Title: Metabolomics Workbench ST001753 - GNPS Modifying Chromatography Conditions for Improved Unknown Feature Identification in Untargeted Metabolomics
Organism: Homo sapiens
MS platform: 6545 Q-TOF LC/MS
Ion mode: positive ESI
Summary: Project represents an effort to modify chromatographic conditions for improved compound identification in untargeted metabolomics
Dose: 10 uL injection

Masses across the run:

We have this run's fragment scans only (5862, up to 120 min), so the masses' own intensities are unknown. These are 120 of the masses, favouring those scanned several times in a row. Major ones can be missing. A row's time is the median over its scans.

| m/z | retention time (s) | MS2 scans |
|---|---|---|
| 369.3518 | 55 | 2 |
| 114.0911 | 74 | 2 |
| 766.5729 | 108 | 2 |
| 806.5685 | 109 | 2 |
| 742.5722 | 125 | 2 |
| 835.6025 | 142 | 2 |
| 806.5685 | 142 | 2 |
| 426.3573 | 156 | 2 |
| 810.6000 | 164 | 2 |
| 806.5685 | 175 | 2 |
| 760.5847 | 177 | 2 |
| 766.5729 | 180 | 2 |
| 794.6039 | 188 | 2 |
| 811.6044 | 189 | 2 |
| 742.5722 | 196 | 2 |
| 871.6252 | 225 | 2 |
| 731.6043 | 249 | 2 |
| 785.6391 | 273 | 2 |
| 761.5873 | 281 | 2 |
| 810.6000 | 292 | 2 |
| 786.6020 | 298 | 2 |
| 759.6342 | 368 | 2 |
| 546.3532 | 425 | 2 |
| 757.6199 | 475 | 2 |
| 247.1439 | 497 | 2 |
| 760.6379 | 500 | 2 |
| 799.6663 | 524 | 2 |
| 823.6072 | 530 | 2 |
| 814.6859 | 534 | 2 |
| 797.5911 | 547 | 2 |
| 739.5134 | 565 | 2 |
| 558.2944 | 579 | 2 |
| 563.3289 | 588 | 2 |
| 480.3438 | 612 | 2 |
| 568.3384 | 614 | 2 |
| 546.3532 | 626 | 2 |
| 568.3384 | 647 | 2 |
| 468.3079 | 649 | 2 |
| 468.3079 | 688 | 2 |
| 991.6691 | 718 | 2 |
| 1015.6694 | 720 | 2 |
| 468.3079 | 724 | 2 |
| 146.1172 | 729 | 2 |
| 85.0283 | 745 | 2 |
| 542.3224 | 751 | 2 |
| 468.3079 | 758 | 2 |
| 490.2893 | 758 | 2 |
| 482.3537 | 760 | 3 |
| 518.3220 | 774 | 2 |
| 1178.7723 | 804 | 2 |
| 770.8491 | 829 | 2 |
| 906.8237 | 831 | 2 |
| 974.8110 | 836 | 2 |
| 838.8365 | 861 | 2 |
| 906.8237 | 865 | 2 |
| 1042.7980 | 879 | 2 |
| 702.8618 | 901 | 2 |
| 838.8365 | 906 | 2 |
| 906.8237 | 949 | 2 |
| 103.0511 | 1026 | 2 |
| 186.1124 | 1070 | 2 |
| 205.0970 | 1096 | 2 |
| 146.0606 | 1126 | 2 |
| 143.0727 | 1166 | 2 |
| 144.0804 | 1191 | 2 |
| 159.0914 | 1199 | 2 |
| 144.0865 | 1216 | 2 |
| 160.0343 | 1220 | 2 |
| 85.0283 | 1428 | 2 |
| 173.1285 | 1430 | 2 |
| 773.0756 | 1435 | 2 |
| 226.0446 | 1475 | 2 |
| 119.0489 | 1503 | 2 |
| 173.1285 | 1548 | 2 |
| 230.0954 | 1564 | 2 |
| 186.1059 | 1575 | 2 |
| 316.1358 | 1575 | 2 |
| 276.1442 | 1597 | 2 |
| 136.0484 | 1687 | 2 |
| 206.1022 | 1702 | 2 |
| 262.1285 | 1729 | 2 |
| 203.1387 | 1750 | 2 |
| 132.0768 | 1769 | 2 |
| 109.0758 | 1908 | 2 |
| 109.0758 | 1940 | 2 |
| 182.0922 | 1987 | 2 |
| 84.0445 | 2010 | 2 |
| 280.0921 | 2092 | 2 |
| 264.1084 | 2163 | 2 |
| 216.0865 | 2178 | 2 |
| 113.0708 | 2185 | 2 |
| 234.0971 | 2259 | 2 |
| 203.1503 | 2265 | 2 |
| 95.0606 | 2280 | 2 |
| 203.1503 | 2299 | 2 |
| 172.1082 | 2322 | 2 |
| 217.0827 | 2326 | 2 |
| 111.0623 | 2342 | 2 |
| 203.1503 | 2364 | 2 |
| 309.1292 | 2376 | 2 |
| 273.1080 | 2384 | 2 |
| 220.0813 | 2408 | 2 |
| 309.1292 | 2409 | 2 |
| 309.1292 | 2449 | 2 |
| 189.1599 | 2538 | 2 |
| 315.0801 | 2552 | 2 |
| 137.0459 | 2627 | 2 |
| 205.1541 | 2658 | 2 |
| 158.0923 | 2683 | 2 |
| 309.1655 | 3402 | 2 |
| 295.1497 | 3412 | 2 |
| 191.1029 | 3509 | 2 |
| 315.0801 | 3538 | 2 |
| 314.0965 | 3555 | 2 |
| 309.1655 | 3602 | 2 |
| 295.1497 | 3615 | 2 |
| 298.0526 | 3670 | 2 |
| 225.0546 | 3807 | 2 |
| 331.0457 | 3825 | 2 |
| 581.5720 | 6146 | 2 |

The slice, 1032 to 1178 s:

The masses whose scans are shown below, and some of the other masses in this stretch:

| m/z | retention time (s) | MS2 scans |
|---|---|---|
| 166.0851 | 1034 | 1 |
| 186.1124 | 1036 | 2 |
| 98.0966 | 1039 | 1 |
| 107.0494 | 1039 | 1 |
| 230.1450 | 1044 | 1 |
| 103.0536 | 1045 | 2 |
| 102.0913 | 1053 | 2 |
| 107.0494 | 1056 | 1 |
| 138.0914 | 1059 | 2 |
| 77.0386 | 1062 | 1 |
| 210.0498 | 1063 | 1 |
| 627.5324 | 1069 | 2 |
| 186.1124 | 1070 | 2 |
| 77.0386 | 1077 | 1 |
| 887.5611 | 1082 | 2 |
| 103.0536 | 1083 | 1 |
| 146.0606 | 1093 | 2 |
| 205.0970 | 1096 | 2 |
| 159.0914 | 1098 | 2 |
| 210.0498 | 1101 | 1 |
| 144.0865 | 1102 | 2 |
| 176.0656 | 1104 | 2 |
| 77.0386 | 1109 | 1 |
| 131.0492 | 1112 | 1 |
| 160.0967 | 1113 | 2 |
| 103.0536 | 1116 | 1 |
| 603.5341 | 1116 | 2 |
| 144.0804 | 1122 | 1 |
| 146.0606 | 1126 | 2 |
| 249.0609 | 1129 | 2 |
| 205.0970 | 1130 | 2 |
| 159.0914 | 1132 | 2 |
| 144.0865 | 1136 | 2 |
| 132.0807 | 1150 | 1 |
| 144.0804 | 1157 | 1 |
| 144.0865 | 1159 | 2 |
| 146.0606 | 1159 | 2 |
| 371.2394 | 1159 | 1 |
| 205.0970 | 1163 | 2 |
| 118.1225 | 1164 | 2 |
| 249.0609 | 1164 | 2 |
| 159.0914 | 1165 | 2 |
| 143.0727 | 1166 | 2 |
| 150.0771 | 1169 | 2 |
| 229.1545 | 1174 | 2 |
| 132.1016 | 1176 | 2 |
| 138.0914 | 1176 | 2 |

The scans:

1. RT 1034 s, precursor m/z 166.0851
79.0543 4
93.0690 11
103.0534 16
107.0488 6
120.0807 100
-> Phenylalanine, NC(Cc1ccccc1)C(=O)O; C9H11NO2, [M+H]+. No standard was run. (p = 0.95).
Fragment ions: 79.0543: C6H7+ | 93.0690: C7H9+ | 103.0534: C8H7+ | 107.0488: C7H7O+ | 120.0807: C8H10N+ phenylalanine immonium
Candidates for C9H11NO2 [M+H]+, with the chance of each: Phenylalanine, NC(Cc1ccccc1)C(=O)O: 0.95 | other: 0.05

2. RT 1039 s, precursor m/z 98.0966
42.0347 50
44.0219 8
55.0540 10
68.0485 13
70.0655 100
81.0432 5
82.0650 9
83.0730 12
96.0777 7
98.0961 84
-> Ion formula C6H12N+; adduct and structure open. (p = 1.00).
Fragment ions: 42.0347: C2H4N+ | 55.0540: C4H7+ | 68.0485: C4H6N+ | 70.0655: C4H8N+ | 82.0650: C5H8N+ | 98.0961: precursor
Candidates, with the chance of each: 1-methylpiperidin-3-ol, CN1CCCC(O)C1 as [M+H-H2O]+: 0.10 | 1-methyl-1-azoniabicyclo[3.1.0]hexane, C[N+]12CCCC1C2 as [M]+: 0.05 | 1-ethyl-3,4-dihydro-2H-pyrrol-1-ium, CC[N+]1=CCCC1 as [M]+: 0.03 | other: 0.82

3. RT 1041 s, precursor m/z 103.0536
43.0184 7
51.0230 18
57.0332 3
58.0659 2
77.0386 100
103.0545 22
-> Ion formula C8H7+; adduct and structure open. (p = 0.91).
Fragment ions: 51.0230: C4H3+ | 77.0386: C6H5+ | 103.0545: precursor

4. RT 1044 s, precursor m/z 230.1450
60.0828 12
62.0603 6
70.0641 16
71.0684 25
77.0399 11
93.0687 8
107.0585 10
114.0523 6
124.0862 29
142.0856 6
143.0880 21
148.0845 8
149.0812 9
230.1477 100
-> No annotation.

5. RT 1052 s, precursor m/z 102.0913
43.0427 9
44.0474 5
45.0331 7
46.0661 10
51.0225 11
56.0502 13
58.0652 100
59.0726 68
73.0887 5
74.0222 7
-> Ion formula C5H12NO+; adduct and structure open. Possibly formed in the source. (p = 0.97).
Fragment ions: 45.0331: C2H5O+ | 51.0225: C4H3+ | 56.0502: C3H6N+ | 58.0652: C3H8N+

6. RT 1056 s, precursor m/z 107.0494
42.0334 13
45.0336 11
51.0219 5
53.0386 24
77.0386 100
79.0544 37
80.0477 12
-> Ion formula C7H7O+; adduct and structure open. (p = 1.00).
Fragment ions: 51.0219: C4H3+ | 53.0386: C4H5+ | 77.0386: C6H5+ | 79.0544: C6H7+

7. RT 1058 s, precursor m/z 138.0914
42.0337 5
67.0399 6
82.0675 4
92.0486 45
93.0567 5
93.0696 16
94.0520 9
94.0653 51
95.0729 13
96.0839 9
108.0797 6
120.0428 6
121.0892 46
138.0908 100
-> Ion formula C8H12NO+; adduct and structure open. (p = 1.00).
Fragment ions: 42.0337: C2H4N+ | 92.0486: C6H6N+ | 93.0567: C6H7N+• | 93.0696: C7H9+ | 94.0653: C6H8N+ | 108.0797: C7H10N+ | 121.0892: C8H11N+• | 138.0908: precursor
Candidates for C8H12NO [M]+, with the chance of each: 1-hydroxy-2,3,6-trimethylpyridin-1-ium, Cc1ccc(C)[n+](O)c1C: 0.09 | 1-hydroxy-3,4,5-trimethylpyridin-1-ium, Cc1c[n+](O)cc(C)c1C: 0.07 | 1-hydroxy-2,3,4-trimethylpyridin-1-ium, Cc1cc[n+](O)c(C)c1C: 0.05 | 1-hydroxy-2,4,6-trimethylpyridin-1-ium, Cc1cc(C)[n+](O)c(C)c1: 0.05 | other: 0.74

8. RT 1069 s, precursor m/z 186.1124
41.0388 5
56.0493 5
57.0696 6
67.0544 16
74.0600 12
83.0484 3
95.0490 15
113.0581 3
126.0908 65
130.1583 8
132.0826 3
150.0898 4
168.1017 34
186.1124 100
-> Likely formula C9H15NO3 ([M+H]+, ion C9H16NO3+). (p = 0.83).
Fragment ions: 41.0388: C3H5+ | 56.0493: C3H6N+ | 57.0696: C4H9+ | 67.0544: C5H7+ | 74.0600: C3H8NO+ | 95.0490: C6H7O+ | 126.0908: C7H12NO+ | 168.1017: C9H14NO2+ | 186.1124: precursor
Candidates for C9H15NO3 [M+H]+, with the chance of each: Ecgonine, CN1C2CCC1C(C(=O)O)C(O)C2: 0.37 | 2-[(1R,5S)-3-oxa-9-azabicyclo[3.3.1]nonan-7-yl]acetic acid, O=C(O)CC1CC2COCC(C1)N2: 0.06 | other: 0.57

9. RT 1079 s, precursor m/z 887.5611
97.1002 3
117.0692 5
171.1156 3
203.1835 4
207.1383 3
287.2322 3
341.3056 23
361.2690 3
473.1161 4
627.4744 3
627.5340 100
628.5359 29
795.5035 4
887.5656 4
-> Likely formula C47H83O13P ([M+H]+, ion C47H84O13P+). (p = 0.95).
Fragment ions: 117.0692: C9H9+ | 341.3056: C21H41O3+ | 627.5340: C41H71O4+ | 795.5035: C40H76O13P+ | 887.5656: precursor

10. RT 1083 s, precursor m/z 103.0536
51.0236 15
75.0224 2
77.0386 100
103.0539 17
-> Ion formula C8H7+; adduct and structure open. (p = 0.91).
Fragment ions: 51.0236: C4H3+ | 77.0386: C6H5+ | 103.0539: precursor

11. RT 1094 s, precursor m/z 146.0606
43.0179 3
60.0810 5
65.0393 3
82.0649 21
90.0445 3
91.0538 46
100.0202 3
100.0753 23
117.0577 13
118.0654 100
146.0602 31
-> Ion formula C9H8NO+; adduct and structure open. Possibly formed in the source. (p = 1.00).
Fragment ions: 91.0538: C7H7+ | 117.0577: C8H7N+• | 118.0654: C8H8N+ | 146.0602: precursor

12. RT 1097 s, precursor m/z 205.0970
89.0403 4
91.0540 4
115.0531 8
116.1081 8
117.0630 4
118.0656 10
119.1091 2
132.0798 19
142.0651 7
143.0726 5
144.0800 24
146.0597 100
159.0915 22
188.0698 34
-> Level 2: Tryptophan | C11H12N2O2 | [M+H]+ | c1[nH]c2ccccc2c1CC(N)C(=O)O.
Fragment ions: 91.0540: C7H7+ | 118.0656: C8H8N+ | 132.0798: C9H10N+ | 142.0651: C10H8N+ | 144.0800: C10H10N+ | 146.0597: C9H8NO+ | 159.0915: C10H11N2+ tryptophan immonium | 188.0698: C11H10NO2+

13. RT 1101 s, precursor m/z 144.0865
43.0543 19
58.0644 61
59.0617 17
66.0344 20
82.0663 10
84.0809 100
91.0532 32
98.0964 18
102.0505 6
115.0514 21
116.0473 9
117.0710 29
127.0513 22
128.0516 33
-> Unassigned.

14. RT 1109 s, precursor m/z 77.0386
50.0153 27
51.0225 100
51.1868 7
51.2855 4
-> Best ion formula, uncertain: C6H5+. (p = 0.89).
Fragment ions: 50.0153: C4H2+• | 51.0225: C4H3+

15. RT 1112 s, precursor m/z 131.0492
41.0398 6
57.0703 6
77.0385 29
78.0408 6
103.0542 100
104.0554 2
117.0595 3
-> Ion formula C9H7O+; adduct and structure open. (p = 1.00).
Fragment ions: 77.0385: C6H5+ | 103.0542: C8H7+

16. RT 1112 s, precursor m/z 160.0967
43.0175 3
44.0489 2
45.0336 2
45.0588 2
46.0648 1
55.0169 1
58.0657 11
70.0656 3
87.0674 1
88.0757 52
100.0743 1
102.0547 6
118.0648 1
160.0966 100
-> Tentative: Betonicine (C7H13NO3, [M+H]+), C[N+]1(C)CC(O)CC1C(=O)[O-], or a close isomer.
Fragment ions: 43.0175: C2H3O+ | 44.0489: C2H6N+ | 45.0336: C2H5O+ | 46.0648: C2H8N+ | 55.0169: C3H3O+ | 58.0657: C3H8N+ | 70.0656: C4H8N+ | 88.0757: C4H10NO+ | 102.0547: C4H8NO2+ | 160.0966: precursor

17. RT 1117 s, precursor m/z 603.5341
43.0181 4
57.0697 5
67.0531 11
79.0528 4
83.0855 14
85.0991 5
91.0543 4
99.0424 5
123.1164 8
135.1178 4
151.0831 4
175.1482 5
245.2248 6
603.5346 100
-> Best ion formula, uncertain: C39H71O4+.

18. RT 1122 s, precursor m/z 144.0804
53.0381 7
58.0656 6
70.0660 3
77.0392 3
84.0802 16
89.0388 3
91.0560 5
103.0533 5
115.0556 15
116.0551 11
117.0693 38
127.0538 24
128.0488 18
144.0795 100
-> Ion formula C10H10N+; adduct and structure open. (p = 1.00).
Fragment ions: 53.0381: C4H5+ | 77.0392: C6H5+ | 89.0388: C7H5+ | 103.0533: C8H7+ | 117.0693: C9H9+ | 127.0538: C10H7+ | 128.0488: C9H6N+ | 144.0795: precursor

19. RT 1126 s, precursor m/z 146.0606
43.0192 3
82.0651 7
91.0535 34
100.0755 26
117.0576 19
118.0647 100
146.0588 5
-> Ion formula C9H8NO+; adduct and structure open. Possibly formed in the source. (p = 1.00).
Fragment ions: 91.0535: C7H7+ | 117.0576: C8H7N+• | 118.0647: C8H8N+ | 146.0588: precursor

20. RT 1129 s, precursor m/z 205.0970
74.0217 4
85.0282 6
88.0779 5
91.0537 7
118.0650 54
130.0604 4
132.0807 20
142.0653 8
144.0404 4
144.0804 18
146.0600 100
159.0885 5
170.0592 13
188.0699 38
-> [M+H]+ of Tryptophan (C11H12N2O2); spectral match. NC(Cc1c[nH]c2ccccc12)C(=O)O.
Fragment ions: 91.0537: C7H7+ | 118.0650: C8H8N+ | 132.0807: C9H10N+ | 142.0653: C10H8N+ | 144.0804: C10H10N+ | 146.0600: C9H8NO+ | 170.0592: C11H8NO+ | 188.0699: C11H10NO2+

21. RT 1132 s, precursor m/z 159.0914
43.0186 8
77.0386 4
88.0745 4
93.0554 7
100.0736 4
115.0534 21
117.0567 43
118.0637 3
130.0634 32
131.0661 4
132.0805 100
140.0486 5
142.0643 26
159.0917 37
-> Likely formula C10H10N2 ([M+H]+, ion C10H11N2+). (p = 0.92).
Fragment ions: 115.0534: C9H7+ | 117.0567: C8H7N+• | 132.0805: C9H10N+ | 142.0643: C10H8N+ | 159.0917: precursor
Candidates for C10H10N2 [M+H]+, with the chance of each: 1,2,3,4-tetrahydropyrrolo[2,3-b]indole, c1ccc2c3c([nH]c2c1)NCC3: 0.39 | 3-(aziridin-2-yl)-1H-indole, c1ccc2c(C3CN3)c[nH]c2c1: 0.10 | 2-(1H-indol-3-yl)ethanimine, N=CCc1c[nH]c2ccccc12: 0.06 | other: 0.45

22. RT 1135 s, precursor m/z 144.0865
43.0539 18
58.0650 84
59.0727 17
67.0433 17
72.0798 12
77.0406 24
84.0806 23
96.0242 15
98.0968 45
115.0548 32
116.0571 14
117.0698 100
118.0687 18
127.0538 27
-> By mass alone: 98.0968 C6H12N+.

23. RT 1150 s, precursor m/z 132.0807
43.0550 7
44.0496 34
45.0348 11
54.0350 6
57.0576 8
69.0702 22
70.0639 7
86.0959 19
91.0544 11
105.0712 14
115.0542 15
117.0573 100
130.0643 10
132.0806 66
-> Ion formula C9H10N+; adduct and structure open. (p = 1.00).
Fragment ions: 43.0550: C3H7+ | 44.0496: C2H6N+ | 91.0544: C7H7+ | 115.0542: C9H7+ | 117.0573: C8H7N+• | 132.0806: precursor

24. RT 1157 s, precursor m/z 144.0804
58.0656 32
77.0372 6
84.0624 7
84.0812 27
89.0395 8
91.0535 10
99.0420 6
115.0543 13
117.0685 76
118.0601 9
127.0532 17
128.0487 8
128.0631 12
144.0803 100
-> Ion formula C10H10N+; adduct and structure open. This scan alone may not settle the call.

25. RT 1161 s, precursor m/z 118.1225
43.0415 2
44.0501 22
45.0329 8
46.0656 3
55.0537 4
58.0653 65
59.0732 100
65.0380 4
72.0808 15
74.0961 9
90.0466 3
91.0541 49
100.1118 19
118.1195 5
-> Likely N,N-Diethylethanolamine, CCN(CC)CCO (C6H15NO, [M+H]+). (p = 0.78).
Fragment ions: 44.0501: C2H6N+ | 45.0329: C2H5O+ | 55.0537: C4H7+ | 58.0653: C3H8N+ | 72.0808: C4H10N+ | 74.0961: C4H12N+ | 100.1118: C6H14N+
Candidates for C6H15NO [M+H]+, with the chance of each: N,N-Diethylethanolamine, CCN(CC)CCO: 0.78 | other: 0.22

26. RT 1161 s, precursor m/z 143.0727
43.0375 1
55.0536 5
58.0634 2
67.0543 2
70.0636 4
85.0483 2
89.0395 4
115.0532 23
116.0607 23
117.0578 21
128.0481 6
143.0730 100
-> Neutral losses: HCN to 116.0607.

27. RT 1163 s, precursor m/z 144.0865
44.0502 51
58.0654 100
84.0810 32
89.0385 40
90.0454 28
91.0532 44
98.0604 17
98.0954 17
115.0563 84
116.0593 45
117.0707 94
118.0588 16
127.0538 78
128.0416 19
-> By mass alone: 44.0502 C2H6N+.

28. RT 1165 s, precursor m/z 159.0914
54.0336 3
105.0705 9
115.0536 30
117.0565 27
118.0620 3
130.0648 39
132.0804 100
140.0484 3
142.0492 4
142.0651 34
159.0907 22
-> Likely formula C10H10N2 ([M+H]+, ion C10H11N2+). (p = 0.80).
Fragment ions: 105.0705: C8H9+ | 115.0536: C9H7+ | 117.0565: C8H7N+• | 130.0648: C9H8N+ | 132.0804: C9H10N+ | 142.0651: C10H8N+ | 159.0907: precursor
Candidates for C10H10N2 [M+H]+, with the chance of each: 1,2,3,4-tetrahydropyrrolo[2,3-b]indole, c1ccc2c3c([nH]c2c1)NCC3: 0.15 | other: 0.85

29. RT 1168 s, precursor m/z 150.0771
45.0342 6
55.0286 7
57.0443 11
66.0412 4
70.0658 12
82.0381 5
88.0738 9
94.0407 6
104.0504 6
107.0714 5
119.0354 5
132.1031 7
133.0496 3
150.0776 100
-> Likely formula C6H7N5 ([M+H]+, ion C6H8N5+).

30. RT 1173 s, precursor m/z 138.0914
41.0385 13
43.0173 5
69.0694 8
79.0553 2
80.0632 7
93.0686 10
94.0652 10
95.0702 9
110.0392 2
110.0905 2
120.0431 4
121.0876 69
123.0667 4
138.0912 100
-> Likely formula C8H11NO ([M+H]+, ion C8H12NO+). This scan alone may not settle the call. (p = 0.85).
Fragment ions: 41.0385: C3H5+ | 43.0173: C2H3O+ | 69.0694: C5H9+ | 94.0652: C6H8N+ | 121.0876: C8H11N+• | 138.0912: precursor
Candidates for C8H11NO [M+H]+, with the chance of each: 1,2,3,4,5,6-hexahydro-7H-cyclopenta[b]pyridin-7-one, O=C1CCC2=C1NCCC2: 0.11 | N-(2-cyclohexa-1,5-dien-1-ylethylidene)hydroxylamine, ON=CCC1=CCCC=C1: 0.10 | other: 0.79

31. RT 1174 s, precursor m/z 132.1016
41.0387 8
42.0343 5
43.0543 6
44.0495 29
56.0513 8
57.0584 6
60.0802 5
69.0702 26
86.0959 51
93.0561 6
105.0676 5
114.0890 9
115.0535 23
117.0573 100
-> Likely Leucine, CC(C)CC(N)C(=O)O or a close isomer (C6H13NO2, [M+H]+).

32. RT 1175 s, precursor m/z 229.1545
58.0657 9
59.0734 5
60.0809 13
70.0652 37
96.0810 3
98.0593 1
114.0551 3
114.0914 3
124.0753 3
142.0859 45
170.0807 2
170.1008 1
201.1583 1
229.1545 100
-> Likely Tmap, CC(C(=O)N1CCCC1C(=O)[O-])[N+](C)(C)C (C11H21N2O3, [M]+). (p = 0.70). Likely class: Carboxylic acids and derivatives.
Fragment ions: 58.0657: C3H8N+ | 60.0809: C3H10N+ protonated trimethylamine | 70.0652: C4H8N+ pyrrolinium (proline/pyrrolidine immonium) | 96.0810: C6H10N+ | 114.0551: C5H8NO2+ | 114.0914: C6H12NO+ | 124.0753: C7H10NO+ | 142.0859: C7H12NO2+ | 170.0807: C8H12NO3+ | 229.1545: precursor
Candidates for C11H20N2O3 [M]+, with the chance of each: Tmap, CC(C(=O)N1CCCC1C(=O)[O-])[N+](C)(C)C: 0.70 | other: 0.30

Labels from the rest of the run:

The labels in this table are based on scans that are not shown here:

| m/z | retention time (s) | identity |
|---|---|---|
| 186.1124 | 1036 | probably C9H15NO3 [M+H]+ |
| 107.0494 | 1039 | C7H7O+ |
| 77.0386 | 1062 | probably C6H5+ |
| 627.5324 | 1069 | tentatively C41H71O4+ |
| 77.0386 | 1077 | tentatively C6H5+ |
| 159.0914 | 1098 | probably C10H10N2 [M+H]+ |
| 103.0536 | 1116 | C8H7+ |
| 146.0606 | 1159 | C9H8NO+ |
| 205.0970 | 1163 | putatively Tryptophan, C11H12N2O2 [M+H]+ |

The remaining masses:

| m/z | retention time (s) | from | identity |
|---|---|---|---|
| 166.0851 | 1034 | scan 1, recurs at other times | Phenylalanine, C9H11NO2 [M+H]+ (perhaps background, or a peak's tail) |
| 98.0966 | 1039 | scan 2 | C6H12N+ |
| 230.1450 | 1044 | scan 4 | not assigned |
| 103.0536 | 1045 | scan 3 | C8H7+ |
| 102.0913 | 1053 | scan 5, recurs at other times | C5H12NO+ (perhaps background, or a peak's tail) |
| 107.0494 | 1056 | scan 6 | C7H7O+ |
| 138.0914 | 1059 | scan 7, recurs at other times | C8H12NO+ (perhaps background, or a peak's tail) |
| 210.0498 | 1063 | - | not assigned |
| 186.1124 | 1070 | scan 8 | probably C9H15NO3 [M+H]+ |
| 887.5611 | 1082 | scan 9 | probably C47H83O13P [M+H]+ |
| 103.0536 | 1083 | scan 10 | C8H7+ |
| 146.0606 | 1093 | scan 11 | C9H8NO+ |
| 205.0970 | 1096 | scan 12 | putatively Tryptophan, C11H12N2O2 [M+H]+ |
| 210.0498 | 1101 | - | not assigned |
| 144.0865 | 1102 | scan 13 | not assigned |
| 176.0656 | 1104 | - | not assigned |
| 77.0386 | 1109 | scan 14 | tentatively C6H5+ |
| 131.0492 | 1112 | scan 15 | C9H7O+ |
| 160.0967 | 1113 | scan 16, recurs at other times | tentatively Betonicine or an isomer, C7H13NO3 [M+H]+ (perhaps background, or a peak's tail) |
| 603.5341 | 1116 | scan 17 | tentatively C39H71O4+ |
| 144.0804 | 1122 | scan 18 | C10H10N+ |
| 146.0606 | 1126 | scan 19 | C9H8NO+ |
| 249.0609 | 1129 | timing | probably [M+2Na-H]+ of the molecule that gives 205.0970 (putatively Tryptophan) |
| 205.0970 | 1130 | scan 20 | putatively Tryptophan, C11H12N2O2 [M+H]+ |
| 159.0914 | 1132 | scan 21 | probably C10H10N2 [M+H]+ |
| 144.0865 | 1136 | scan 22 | not assigned |
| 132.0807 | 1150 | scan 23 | C9H10N+ |
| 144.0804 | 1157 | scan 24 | probably C10H10N+ |
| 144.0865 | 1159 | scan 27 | not assigned |
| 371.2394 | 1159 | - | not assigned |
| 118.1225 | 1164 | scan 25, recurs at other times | likely N,N-Diethylethanolamine, C6H15NO [M+H]+, usually a lab contaminant (perhaps background, or a peak's tail) |
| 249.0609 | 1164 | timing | probably [M+2Na-H]+ of the molecule that gives 205.0970 (putatively Tryptophan) |
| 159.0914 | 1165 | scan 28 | probably C10H10N2 [M+H]+ |
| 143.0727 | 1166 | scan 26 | not assigned |
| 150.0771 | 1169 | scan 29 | probably C6H7N5 [M+H]+ |
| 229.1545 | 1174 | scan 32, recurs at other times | likely Tmap, C11H21N2O3 [M]+ (perhaps background, or a peak's tail) |
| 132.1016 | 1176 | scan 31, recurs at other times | likely Leucine or an isomer, C6H13NO2 [M+H]+ (perhaps background, or a peak's tail) |
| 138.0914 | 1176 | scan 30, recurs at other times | probably C8H11NO [M+H]+ (perhaps background, or a peak's tail) |

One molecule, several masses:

- At 1130 s, 2 masses probably come from one molecule, putatively Tryptophan (C11H12N2O2): 205.0970 [M+H]+ and 249.0609 [M+2Na-H]+.
- At 1163 s, 2 masses probably come from one molecule, putatively Tryptophan (C11H12N2O2): 205.0970 [M+H]+ and 249.0609 [M+2Na-H]+.